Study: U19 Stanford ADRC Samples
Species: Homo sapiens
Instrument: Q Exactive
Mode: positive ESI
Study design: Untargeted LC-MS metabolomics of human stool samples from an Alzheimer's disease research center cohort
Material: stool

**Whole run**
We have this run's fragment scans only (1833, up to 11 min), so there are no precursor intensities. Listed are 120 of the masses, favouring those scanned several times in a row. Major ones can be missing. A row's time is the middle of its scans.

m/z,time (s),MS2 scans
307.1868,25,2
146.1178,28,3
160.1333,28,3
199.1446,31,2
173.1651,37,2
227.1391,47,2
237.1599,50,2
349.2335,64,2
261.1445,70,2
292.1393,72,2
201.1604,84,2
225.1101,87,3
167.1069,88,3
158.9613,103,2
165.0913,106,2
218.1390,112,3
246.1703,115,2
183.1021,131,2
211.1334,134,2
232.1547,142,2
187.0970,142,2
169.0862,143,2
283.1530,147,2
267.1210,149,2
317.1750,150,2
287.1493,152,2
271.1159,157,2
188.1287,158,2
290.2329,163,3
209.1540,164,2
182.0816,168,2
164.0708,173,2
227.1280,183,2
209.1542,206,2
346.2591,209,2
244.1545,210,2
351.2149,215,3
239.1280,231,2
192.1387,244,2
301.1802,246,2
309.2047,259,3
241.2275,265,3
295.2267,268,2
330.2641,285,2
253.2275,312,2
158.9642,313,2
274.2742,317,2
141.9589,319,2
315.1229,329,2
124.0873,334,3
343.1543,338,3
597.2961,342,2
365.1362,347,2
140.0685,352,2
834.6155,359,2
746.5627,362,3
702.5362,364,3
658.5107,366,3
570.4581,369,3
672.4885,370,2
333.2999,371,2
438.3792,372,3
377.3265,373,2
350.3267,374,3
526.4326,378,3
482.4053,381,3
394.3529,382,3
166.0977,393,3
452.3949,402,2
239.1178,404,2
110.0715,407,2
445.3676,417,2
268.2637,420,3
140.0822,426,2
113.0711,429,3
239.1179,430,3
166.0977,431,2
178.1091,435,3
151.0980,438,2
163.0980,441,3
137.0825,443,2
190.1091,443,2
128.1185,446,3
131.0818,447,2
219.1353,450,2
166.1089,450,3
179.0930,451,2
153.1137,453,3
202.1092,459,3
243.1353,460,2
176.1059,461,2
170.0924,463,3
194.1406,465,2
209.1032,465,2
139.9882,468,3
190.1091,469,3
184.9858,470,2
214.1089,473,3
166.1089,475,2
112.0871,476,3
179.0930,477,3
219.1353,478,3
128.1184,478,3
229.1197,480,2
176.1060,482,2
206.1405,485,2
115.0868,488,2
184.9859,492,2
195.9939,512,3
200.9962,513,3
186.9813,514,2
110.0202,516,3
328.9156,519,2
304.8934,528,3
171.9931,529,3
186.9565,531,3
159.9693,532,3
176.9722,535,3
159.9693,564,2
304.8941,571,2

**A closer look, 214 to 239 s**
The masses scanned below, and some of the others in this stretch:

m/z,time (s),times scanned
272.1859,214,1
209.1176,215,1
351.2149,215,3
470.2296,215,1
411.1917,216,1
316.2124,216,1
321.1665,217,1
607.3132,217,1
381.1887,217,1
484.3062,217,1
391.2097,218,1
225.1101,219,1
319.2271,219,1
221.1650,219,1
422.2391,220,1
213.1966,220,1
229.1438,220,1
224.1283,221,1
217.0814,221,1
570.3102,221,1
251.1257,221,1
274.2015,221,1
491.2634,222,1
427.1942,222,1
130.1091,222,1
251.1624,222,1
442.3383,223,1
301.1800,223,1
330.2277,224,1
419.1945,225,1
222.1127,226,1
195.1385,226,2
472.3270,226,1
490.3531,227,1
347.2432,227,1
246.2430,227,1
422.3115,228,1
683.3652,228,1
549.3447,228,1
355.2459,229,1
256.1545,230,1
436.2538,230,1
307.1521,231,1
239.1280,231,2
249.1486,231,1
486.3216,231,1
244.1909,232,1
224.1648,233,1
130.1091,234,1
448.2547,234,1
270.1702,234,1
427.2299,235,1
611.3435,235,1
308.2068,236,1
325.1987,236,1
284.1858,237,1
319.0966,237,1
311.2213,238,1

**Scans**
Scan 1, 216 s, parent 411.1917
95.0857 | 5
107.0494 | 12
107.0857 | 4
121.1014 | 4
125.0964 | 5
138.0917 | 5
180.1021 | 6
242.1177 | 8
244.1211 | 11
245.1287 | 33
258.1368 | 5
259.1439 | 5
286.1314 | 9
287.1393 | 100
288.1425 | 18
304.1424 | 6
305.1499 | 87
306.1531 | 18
Tentative formulas, best first: C23H27N2O5+ 0.74. The first would be C23H26N2O5 as [M+H]+. Assuming C23H27N2O5+: peaks explained: 305.1499 C16H21N2O4+, 287.1393 C16H19N2O3+, 259.1439 C15H19N2O2+, 245.1287 C14H17N2O2+, 242.1177 C15H16NO2+, 180.1021 C10H14NO2+, 138.0917 C8H12NO+, 125.0964 C8H13O+, 121.1014 C9H13+, 107.0857 C8H11+, 107.0494 C7H7O+, 95.0857 C7H11+. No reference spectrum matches.

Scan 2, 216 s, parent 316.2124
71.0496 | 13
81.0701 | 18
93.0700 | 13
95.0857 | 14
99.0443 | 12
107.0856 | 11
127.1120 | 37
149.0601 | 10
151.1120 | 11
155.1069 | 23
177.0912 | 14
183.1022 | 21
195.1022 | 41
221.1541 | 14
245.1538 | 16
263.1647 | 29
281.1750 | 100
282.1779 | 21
Ion C16H30NO5+, likely [M+NH4]+ of C16H26O5; structure open.
Annotated peaks: 281.1750 = C16H25O4+ loss of H2O + NH3; 263.1647 = C16H23O3+ loss of 2 H2O + NH3; 245.1538 = C16H21O2+; 221.1541 = C14H21O2+; 183.1022 = C10H15O3+; 155.1069 = C9H15O2+; 151.1120 = C10H15O+; 149.0601 = C9H9O2+; 127.1120 = C8H15O+; 107.0856 = C8H11+; 99.0443 = C5H7O2+; 95.0857 = C7H11+; 93.0700 = C7H9+; 81.0701 = C6H9+; 71.0496 = C4H7O+

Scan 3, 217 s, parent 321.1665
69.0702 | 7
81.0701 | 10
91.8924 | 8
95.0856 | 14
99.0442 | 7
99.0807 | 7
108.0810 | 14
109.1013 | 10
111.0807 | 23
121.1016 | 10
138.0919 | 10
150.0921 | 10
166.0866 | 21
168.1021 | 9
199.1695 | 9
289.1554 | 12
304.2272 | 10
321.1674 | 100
Tentative composition C13H25N2O7+. The call may need more than this one scan.
Annotated peaks: 321.1674 = C13H25N2O7+ (precursor); 199.1695 = C12H23O2+; 168.1021 = C9H14NO2+; 166.0866 = C9H12NO2+; 150.0921 = C9H12NO+; 138.0919 = C8H12NO+; 121.1016 = C9H13+; 111.0807 = C7H11O+; 109.1013 = C8H13+; 108.0810 = C7H10N+; 99.0807 = C6H11O+; 99.0442 = C5H7O2+; 95.0856 = C7H11+; 81.0701 = C6H9+; 69.0702 = C5H9+

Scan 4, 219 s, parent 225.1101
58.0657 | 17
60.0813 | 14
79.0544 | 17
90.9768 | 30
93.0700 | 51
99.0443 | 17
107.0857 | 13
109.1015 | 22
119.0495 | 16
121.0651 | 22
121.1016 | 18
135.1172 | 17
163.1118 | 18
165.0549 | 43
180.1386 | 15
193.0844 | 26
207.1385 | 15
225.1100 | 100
Ion C10H18NaO4+, likely [M+Na]+ of C10H18O4; structure open. A better scan would help confirm this.
Annotated peaks: 225.1100 = C10H18NaO4+ (precursor); 193.0844 = C9H14NaO3+ loss of CH4O; 121.1016 = C9H13+; 121.0651 = C8H9O+; 119.0495 = C8H7O+; 109.1015 = C8H13+; 107.0857 = C8H11+; 99.0443 = C5H7O2+; 93.0700 = C7H9+; 79.0544 = C6H7+

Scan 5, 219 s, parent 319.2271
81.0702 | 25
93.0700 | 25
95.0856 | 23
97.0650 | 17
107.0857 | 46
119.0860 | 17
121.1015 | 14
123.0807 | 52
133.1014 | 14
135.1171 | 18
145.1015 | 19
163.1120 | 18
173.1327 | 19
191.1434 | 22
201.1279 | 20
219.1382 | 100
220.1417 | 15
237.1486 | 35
Ion formula C20H31O3+; adduct and structure open.
Annotated peaks: 237.1486 = C14H21O3+ loss of C6H10; 219.1382 = C14H19O2+; 201.1279 = C14H17O+; 191.1434 = C13H19O+; 173.1327 = C13H17+; 163.1120 = C11H15O+; 145.1015 = C11H13+; 135.1171 = C10H15+; 133.1014 = C10H13+; 123.0807 = C8H11O+; 121.1015 = C9H13+; 119.0860 = C9H11+; 107.0857 = C8H11+; 97.0650 = C6H9O+; 95.0856 = C7H11+; 93.0700 = C7H9+; 81.0702 = C6H9+

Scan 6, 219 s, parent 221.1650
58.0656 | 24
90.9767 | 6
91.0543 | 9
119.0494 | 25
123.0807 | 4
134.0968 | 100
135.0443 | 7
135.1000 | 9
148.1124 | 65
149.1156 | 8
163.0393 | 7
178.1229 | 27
Ion C13H21N2O+, likely [M+H]+ of C13H20N2O; structure open.
Annotated peaks: 178.1229 = C11H16NO+ loss of C2H5N; 148.1124 = C10H14N+ loss of C3H7NO; 134.0968 = C9H12N+ loss of C4H9NO; 123.0807 = C8H11O+ loss of C5H10N2; 119.0494 = C8H7O+; 91.0543 = C7H7+; 58.0656 = C3H8N+

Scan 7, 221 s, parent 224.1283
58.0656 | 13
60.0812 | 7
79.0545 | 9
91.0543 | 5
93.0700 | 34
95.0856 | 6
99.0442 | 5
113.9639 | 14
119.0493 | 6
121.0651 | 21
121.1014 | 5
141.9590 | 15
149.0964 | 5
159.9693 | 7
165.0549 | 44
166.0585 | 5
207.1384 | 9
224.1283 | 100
Ion formula C12H18NO3+; adduct and structure open.
Annotated peaks: 224.1283 = C12H18NO3+ (precursor); 165.0549 = C9H9O3+ loss of C3H9N; 149.0964 = C10H13O+ loss of C2H5NO2; 121.1014 = C9H13+; 121.0651 = C8H9O+; 119.0493 = C8H7O+; 99.0442 = C5H7O2+; 95.0856 = C7H11+; 93.0700 = C7H9+; 91.0543 = C7H7+; 79.0545 = C6H7+; 60.0812 = C3H10N+; 58.0656 = C3H8N+

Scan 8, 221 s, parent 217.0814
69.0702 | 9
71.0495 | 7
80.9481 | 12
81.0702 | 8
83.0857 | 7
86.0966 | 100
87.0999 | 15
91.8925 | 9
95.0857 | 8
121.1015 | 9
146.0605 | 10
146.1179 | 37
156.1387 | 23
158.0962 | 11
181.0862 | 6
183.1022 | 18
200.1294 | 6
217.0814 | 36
Small ions: 86.0966 C5H12N+, 71.0495 C4H7O+. Commonly read as 86.0966 (leucine or isoleucine immonium), though other structures fit. No formula scored well. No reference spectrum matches.

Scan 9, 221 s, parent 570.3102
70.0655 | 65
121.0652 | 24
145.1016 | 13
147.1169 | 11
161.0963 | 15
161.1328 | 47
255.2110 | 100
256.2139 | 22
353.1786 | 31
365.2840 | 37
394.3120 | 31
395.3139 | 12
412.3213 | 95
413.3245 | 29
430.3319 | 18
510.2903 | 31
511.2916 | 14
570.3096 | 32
Ion C29H48NO8S+, likely [M+H]+ of C29H47NO8S; structure open.
Annotated peaks: 570.3096 = C29H48NO8S+ (precursor); 510.2903 = C27H44NO6S+ loss of C2H4O2; 430.3319 = C27H44NO3+; 412.3213 = C27H42NO2+; 394.3120 = C27H40NO+; 365.2840 = C26H37O+; 353.1786 = C19H29O4S+; 255.2110 = C19H27+; 161.1328 = C12H17+; 161.0963 = C11H13O+; 147.1169 = C11H15+; 145.1016 = C11H13+; 121.0652 = C8H9O+; 70.0655 = C4H8N+

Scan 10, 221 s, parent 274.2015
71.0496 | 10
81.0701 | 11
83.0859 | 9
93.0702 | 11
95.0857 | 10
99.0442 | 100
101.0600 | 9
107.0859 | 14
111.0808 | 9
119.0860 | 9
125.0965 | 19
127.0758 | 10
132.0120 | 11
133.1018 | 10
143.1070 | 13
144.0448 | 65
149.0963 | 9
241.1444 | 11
Ion C14H28NO4+, likely [M+NH4]+ of C14H24O4; structure open.
Annotated peaks: 149.0963 = C10H13O+; 143.1070 = C8H15O2+; 133.1018 = C10H13+; 127.0758 = C7H11O2+; 125.0965 = C8H13O+; 119.0860 = C9H11+; 111.0808 = C7H11O+; 107.0859 = C8H11+; 101.0600 = C5H9O2+; 99.0442 = C5H7O2+; 95.0857 = C7H11+; 93.0702 = C7H9+; 83.0859 = C6H11+; 81.0701 = C6H9+; 71.0496 = C4H7O+

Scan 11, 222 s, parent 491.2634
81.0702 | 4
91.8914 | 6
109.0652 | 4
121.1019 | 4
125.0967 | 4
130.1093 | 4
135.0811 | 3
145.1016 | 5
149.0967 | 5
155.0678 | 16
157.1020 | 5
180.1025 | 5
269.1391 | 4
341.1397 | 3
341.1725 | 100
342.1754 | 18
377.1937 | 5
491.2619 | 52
Small ions: 157.1020 C12H13+, 149.0967 C10H13O+. No formula scored well. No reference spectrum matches.

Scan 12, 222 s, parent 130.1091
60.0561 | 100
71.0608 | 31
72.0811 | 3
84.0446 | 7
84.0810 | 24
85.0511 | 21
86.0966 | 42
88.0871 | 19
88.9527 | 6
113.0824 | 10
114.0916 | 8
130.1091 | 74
Ion C4H12N5+, likely [M+H]+ of C4H11N5; structure open.
Annotated peaks: 130.1091 = C4H12N5+ (precursor); 113.0824 = C4H9N4+ loss of NH3; 88.0871 = C3H10N3+ loss of CH2N2; 71.0608 = C3H7N2+ loss of CH5N3

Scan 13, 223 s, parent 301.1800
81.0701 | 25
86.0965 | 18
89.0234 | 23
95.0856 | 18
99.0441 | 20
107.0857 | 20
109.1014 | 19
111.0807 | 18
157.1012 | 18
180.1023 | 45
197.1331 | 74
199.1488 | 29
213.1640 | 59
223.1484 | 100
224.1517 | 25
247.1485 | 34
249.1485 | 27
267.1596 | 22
Precursor ion composition C19H25O3+; no structure assigned.
Annotated peaks: 249.1485 = C15H21O3+ loss of C4H4; 247.1485 = C19H19+ loss of 3 H2O; 223.1484 = C17H19+ loss of C2H6O3; 213.1640 = C16H21+ loss of C3H4O3; 199.1488 = C15H19+; 197.1331 = C15H17+; 157.1012 = C12H13+; 111.0807 = C7H11O+; 109.1014 = C8H13+; 107.0857 = C8H11+; 99.0441 = C5H7O2+; 95.0856 = C7H11+; 89.0234 = C3H5O3+; 81.0701 = C6H9+

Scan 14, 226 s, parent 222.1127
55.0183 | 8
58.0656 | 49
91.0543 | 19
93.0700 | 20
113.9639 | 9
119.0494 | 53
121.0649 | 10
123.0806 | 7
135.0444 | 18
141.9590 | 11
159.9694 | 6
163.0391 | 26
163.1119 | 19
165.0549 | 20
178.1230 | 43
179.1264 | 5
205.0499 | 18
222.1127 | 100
Ion formula C12H16NO3+; adduct and structure open.
Annotated peaks: 222.1127 = C12H16NO3+ (precursor); 178.1230 = C11H16NO+ loss of CO2; 165.0549 = C9H9O3+ loss of C3H7N; 163.1119 = C11H15O+ loss of CHNO2; 163.0391 = C9H7O3+ loss of C3H9N; 135.0444 = C8H7O2+ loss of C4H9NO; 123.0806 = C8H11O+ loss of C4H5NO2; 121.0649 = C8H9O+; 119.0494 = C8H7O+; 93.0700 = C7H9+; 91.0543 = C7H7+; 58.0656 = C3H8N+; 55.0183 = C3H3O+

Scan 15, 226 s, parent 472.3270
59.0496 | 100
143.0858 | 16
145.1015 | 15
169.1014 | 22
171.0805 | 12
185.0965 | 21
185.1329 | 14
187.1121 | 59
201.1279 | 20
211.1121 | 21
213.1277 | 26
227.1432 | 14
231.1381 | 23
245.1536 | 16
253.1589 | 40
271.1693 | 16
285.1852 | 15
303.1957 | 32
Tentative formulas, best first: C25H46NO7+ 0.60. Assuming C25H46NO7+: assigned product ions: 253.1589 C18H21O+, 245.1536 C16H21O2+, 231.1381 C15H19O2+, 227.1432 C16H19O+, 213.1277 C15H17O+, 211.1121 C15H15O+, 201.1279 C14H17O+, 187.1121 C13H15O+, 185.1329 C14H17+, 185.0965 C13H13O+, 171.0805 C12H11O+, 169.1014 C13H13+, 145.1015 C11H13+, 143.0858 C11H11+, 59.0496 C3H7O+. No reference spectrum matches.

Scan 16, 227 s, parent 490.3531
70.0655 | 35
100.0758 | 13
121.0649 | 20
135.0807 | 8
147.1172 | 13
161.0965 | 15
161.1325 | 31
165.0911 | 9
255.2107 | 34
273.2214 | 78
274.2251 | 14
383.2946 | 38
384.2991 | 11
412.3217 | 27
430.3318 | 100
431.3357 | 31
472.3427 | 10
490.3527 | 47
Ion formula C29H48NO5+; adduct and structure open. Likely class: Steroids and steroid derivatives.
Annotated peaks: 490.3527 = C29H48NO5+ (precursor); 472.3427 = C29H46NO4+ loss of H2O; 430.3318 = C27H44NO3+ loss of C2H4O2; 412.3217 = C27H42NO2+ loss of C2H6O3; 383.2946 = C26H39O2+; 273.2214 = C19H29O+; 255.2107 = C19H27+; 165.0911 = C10H13O2+; 161.1325 = C12H17+; 161.0965 = C11H13O+; 147.1172 = C11H15+; 135.0807 = C9H11O+; 121.0649 = C8H9O+; 100.0758 = C5H10NO+; 70.0655 = C4H8N+

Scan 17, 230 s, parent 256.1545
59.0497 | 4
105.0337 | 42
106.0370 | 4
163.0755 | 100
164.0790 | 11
Ion C13H22NO4+, likely [M+NH4]+ of C13H18O4; structure open.
Possible structures for C13H18O4 [M+NH4]+ (probability): 0.13 1-(1-hydroxypropan-2-yloxy)propan-2-yl benzoate, CC(CO)OCC(C)OC(=O)c1ccccc1; 0.10 1-(2-hydroxypropoxy)propan-2-yl benzoate, CC(O)COCC(C)OC(=O)c1ccccc1; 0.08 2-(2-hydroxypropoxy)propyl benzoate, CC(O)COC(C)COC(=O)c1ccccc1; 0.05 2-(1-hydroxypropan-2-yloxy)propyl benzoate, CC(CO)OC(C)COC(=O)c1ccccc1; 0.64 something else
Annotated peaks: 163.0755 = C10H11O2+; 105.0337 = C7H5O+

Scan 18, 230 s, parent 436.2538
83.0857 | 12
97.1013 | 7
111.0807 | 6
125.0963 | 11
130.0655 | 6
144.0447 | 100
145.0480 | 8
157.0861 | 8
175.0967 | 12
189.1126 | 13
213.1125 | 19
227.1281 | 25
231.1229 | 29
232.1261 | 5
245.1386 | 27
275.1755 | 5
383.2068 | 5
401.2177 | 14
Ion formula C20H38NO9+; adduct and structure open. Likely class: Glycerolipids.
Annotated peaks: 401.2177 = C20H33O8+ loss of H2O + NH3; 383.2068 = C20H31O7+ loss of 2 H2O + NH3; 245.1386 = C12H21O5+; 231.1229 = C11H19O5+; 227.1281 = C12H19O4+; 213.1125 = C11H17O4+; 189.1126 = C9H17O4+; 175.0967 = C8H15O4+; 157.0861 = C8H13O3+; 125.0963 = C8H13O+; 111.0807 = C7H11O+; 97.1013 = C7H13+; 83.0857 = C6H11+

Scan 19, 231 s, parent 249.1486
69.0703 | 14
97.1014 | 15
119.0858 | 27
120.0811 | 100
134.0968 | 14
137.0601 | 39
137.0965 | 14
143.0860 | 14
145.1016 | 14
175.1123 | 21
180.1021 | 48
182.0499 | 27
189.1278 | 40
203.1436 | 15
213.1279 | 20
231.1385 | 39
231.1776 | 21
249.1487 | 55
Neutral losses: H2O to 231.1385, 2 H2O to 213.1279, CH2O2 to 203.1436, C2H4O2 to 189.1278. Small ions: 145.1016 C11H13+, 143.0860 C11H11+, 137.0965 C9H13O+, 119.0858 C9H11+, 97.1014 C7H13+, 69.0703 C5H9+. No formula scored well. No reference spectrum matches.

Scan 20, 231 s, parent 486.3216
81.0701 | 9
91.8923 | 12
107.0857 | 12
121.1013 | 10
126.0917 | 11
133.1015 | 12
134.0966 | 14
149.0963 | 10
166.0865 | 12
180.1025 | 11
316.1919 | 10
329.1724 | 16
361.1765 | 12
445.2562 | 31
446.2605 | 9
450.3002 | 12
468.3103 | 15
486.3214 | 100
Tentative composition C29H44NO5+.
Possible structures for C29H43NO5 [M+H]+ (probability): 0.14 Delaminomycin C, CCC(O)C(C)C=CC=CC(O)CC1C=CC2CC(C)CC(C)C2C1(C)C(O)=C1C(=O)CNC1=O; 0.10 CC12CCC3C(CCC4(O)CC(O)CCC34C=NC3CCCCC3)C1(O)CCC2C1=CC(=O)OC1; 0.03 CC1CC(=O)C2CC(O)C3C(C)(CC45OC(=O)CC3(C)C4(C)CCC34CC(C)CC(CN35)O4)C2C1; 0.73 something else
Annotated peaks: 486.3214 = C29H44NO5+ (precursor); 468.3103 = C29H42NO4+ loss of H2O; 450.3002 = C29H40NO3+ loss of 2 H2O; 316.1919 = C19H26NO3+; 180.1025 = C10H14NO2+; 166.0865 = C9H12NO2+; 149.0963 = C10H13O+; 134.0966 = C9H12N+; 133.1015 = C10H13+; 126.0917 = C7H12NO+; 121.1013 = C9H13+; 107.0857 = C8H11+; 81.0701 = C6H9+

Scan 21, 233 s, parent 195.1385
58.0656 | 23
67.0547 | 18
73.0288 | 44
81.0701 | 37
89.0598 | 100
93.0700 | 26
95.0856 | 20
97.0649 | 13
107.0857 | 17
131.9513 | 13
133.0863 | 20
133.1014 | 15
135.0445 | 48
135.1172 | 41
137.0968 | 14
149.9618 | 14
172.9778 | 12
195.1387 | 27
Ion formula C12H19O2+; adduct and structure open.
Annotated peaks: 195.1387 = C12H19O2+ (precursor); 137.0968 = C9H13O+ loss of C3H6O; 135.1172 = C10H15+ loss of C2H4O2; 133.1014 = C10H13+ loss of C2H6O2; 107.0857 = C8H11+ loss of C4H8O2; 97.0649 = C6H9O+ loss of C6H10O; 95.0856 = C7H11+; 93.0700 = C7H9+; 81.0701 = C6H9+; 73.0288 = C3H5O2+; 67.0547 = C5H7+

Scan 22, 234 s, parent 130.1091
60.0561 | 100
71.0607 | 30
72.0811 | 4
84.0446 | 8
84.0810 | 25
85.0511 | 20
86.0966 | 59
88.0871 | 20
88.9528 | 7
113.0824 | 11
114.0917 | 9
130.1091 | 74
Ion C4H12N5+, likely [M+H]+ of C4H11N5; structure open.
Annotated peaks: 130.1091 = C4H12N5+ (precursor); 113.0824 = C4H9N4+ loss of NH3; 88.0871 = C3H10N3+ loss of CH2N2; 71.0607 = C3H7N2+ loss of CH5N3

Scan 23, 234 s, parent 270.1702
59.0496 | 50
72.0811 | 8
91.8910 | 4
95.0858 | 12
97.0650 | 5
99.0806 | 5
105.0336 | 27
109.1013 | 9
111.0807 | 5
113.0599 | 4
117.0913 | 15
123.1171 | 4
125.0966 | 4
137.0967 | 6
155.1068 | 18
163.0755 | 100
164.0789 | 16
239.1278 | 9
Small ions: 137.0967 C9H13O+, 117.0913 C6H13O2+, 109.1013 C8H13+, 99.0806 C6H11O+, 95.0858 C7H11+, 72.0811 C4H10N+, 59.0496 C3H7O+. Tentative formulas, best first: C14H24NO4+ 0.23. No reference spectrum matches.

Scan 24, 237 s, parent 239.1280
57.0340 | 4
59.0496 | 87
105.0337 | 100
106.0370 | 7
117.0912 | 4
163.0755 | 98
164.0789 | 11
Appears at about the same time as scan 17, and together they fit one molecule, C13H18O4, as [M+NH4]+ there and [M+H]+ here. The ion is then C13H19O4+.
Possible structures for C13H18O4 [M+H]+ (probability): 0.05 1-(1-hydroxypropan-2-yloxy)propan-2-yl benzoate, CC(CO)OCC(C)OC(=O)c1ccccc1; 0.04 3-(3-hydroxypropoxy)propyl benzoate, O=C(OCCCOCCCO)c1ccccc1; 0.03 1-(2-hydroxypropoxy)propan-2-yl benzoate, CC(O)COCC(C)OC(=O)c1ccccc1; 0.88 something else
Annotated peaks: 163.0755 = C10H11O2+ loss of C3H8O2; 105.0337 = C7H5O+; 59.0496 = C3H7O+; 57.0340 = C3H5O+

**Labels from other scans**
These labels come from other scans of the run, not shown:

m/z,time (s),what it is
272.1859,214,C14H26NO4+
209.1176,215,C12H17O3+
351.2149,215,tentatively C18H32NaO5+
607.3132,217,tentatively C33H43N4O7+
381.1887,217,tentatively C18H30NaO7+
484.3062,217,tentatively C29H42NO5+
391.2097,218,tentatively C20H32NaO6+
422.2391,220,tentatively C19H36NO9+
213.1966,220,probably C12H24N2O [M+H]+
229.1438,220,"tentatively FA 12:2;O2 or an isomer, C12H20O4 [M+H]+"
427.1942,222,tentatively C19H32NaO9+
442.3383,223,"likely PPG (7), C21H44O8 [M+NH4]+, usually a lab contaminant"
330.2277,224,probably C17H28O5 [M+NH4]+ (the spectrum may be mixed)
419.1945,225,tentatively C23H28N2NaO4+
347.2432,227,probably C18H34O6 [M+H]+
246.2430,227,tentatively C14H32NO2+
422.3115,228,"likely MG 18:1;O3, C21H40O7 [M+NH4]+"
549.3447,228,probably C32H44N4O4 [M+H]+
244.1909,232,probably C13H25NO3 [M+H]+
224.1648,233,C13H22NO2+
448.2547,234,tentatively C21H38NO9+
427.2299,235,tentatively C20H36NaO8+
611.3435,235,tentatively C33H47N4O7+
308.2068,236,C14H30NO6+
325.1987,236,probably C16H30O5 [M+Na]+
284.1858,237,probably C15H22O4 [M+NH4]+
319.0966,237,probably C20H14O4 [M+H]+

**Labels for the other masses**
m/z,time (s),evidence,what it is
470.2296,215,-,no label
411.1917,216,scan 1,no label
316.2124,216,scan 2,probably C16H26O5 [M+NH4]+
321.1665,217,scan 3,tentatively C13H25N2O7+
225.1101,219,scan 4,probably C10H18O4 [M+Na]+
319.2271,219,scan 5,C20H31O3+
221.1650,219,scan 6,probably C13H20N2O [M+H]+
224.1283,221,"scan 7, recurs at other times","C12H18NO3+ (perhaps background, or a peak's tail)"
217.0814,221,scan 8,no label
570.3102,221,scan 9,probably C29H47NO8S [M+H]+
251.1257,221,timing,probably [M+Na]+ of the molecule that gives 229.1438 (tentatively FA 12:2;O2 or an isomer)
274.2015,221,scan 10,probably C14H24O4 [M+NH4]+
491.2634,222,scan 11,no label
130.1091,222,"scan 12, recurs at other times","probably C4H11N5 [M+H]+ (perhaps background, or a peak's tail)"
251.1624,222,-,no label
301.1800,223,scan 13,C19H25O3+
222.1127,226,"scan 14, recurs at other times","C12H16NO3+ (perhaps background, or a peak's tail)"
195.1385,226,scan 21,C12H19O2+
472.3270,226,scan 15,no label
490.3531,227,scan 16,C29H48NO5+
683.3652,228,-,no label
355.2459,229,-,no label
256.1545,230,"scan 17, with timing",probably [M+NH4]+ of the molecule that gives 239.1280 (C13H18O4)
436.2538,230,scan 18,C20H38NO9+
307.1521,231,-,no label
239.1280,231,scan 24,probably C13H18O4 [M+H]+
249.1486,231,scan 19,no label
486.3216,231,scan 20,tentatively C29H44NO5+
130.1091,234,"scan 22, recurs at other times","probably C4H11N5 [M+H]+ (perhaps background, or a peak's tail)"
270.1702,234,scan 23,no label
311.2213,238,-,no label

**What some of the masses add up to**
- At 220 s, 2 masses probably come from one molecule, tentatively FA 12:2;O2 or an isomer (C12H20O4): 229.1438 [M+H]+ and 251.1257 [M+Na]+.
- At 231 s, 2 masses probably come from one molecule, C13H18O4: 239.1280 [M+H]+ and 256.1545 [M+NH4]+.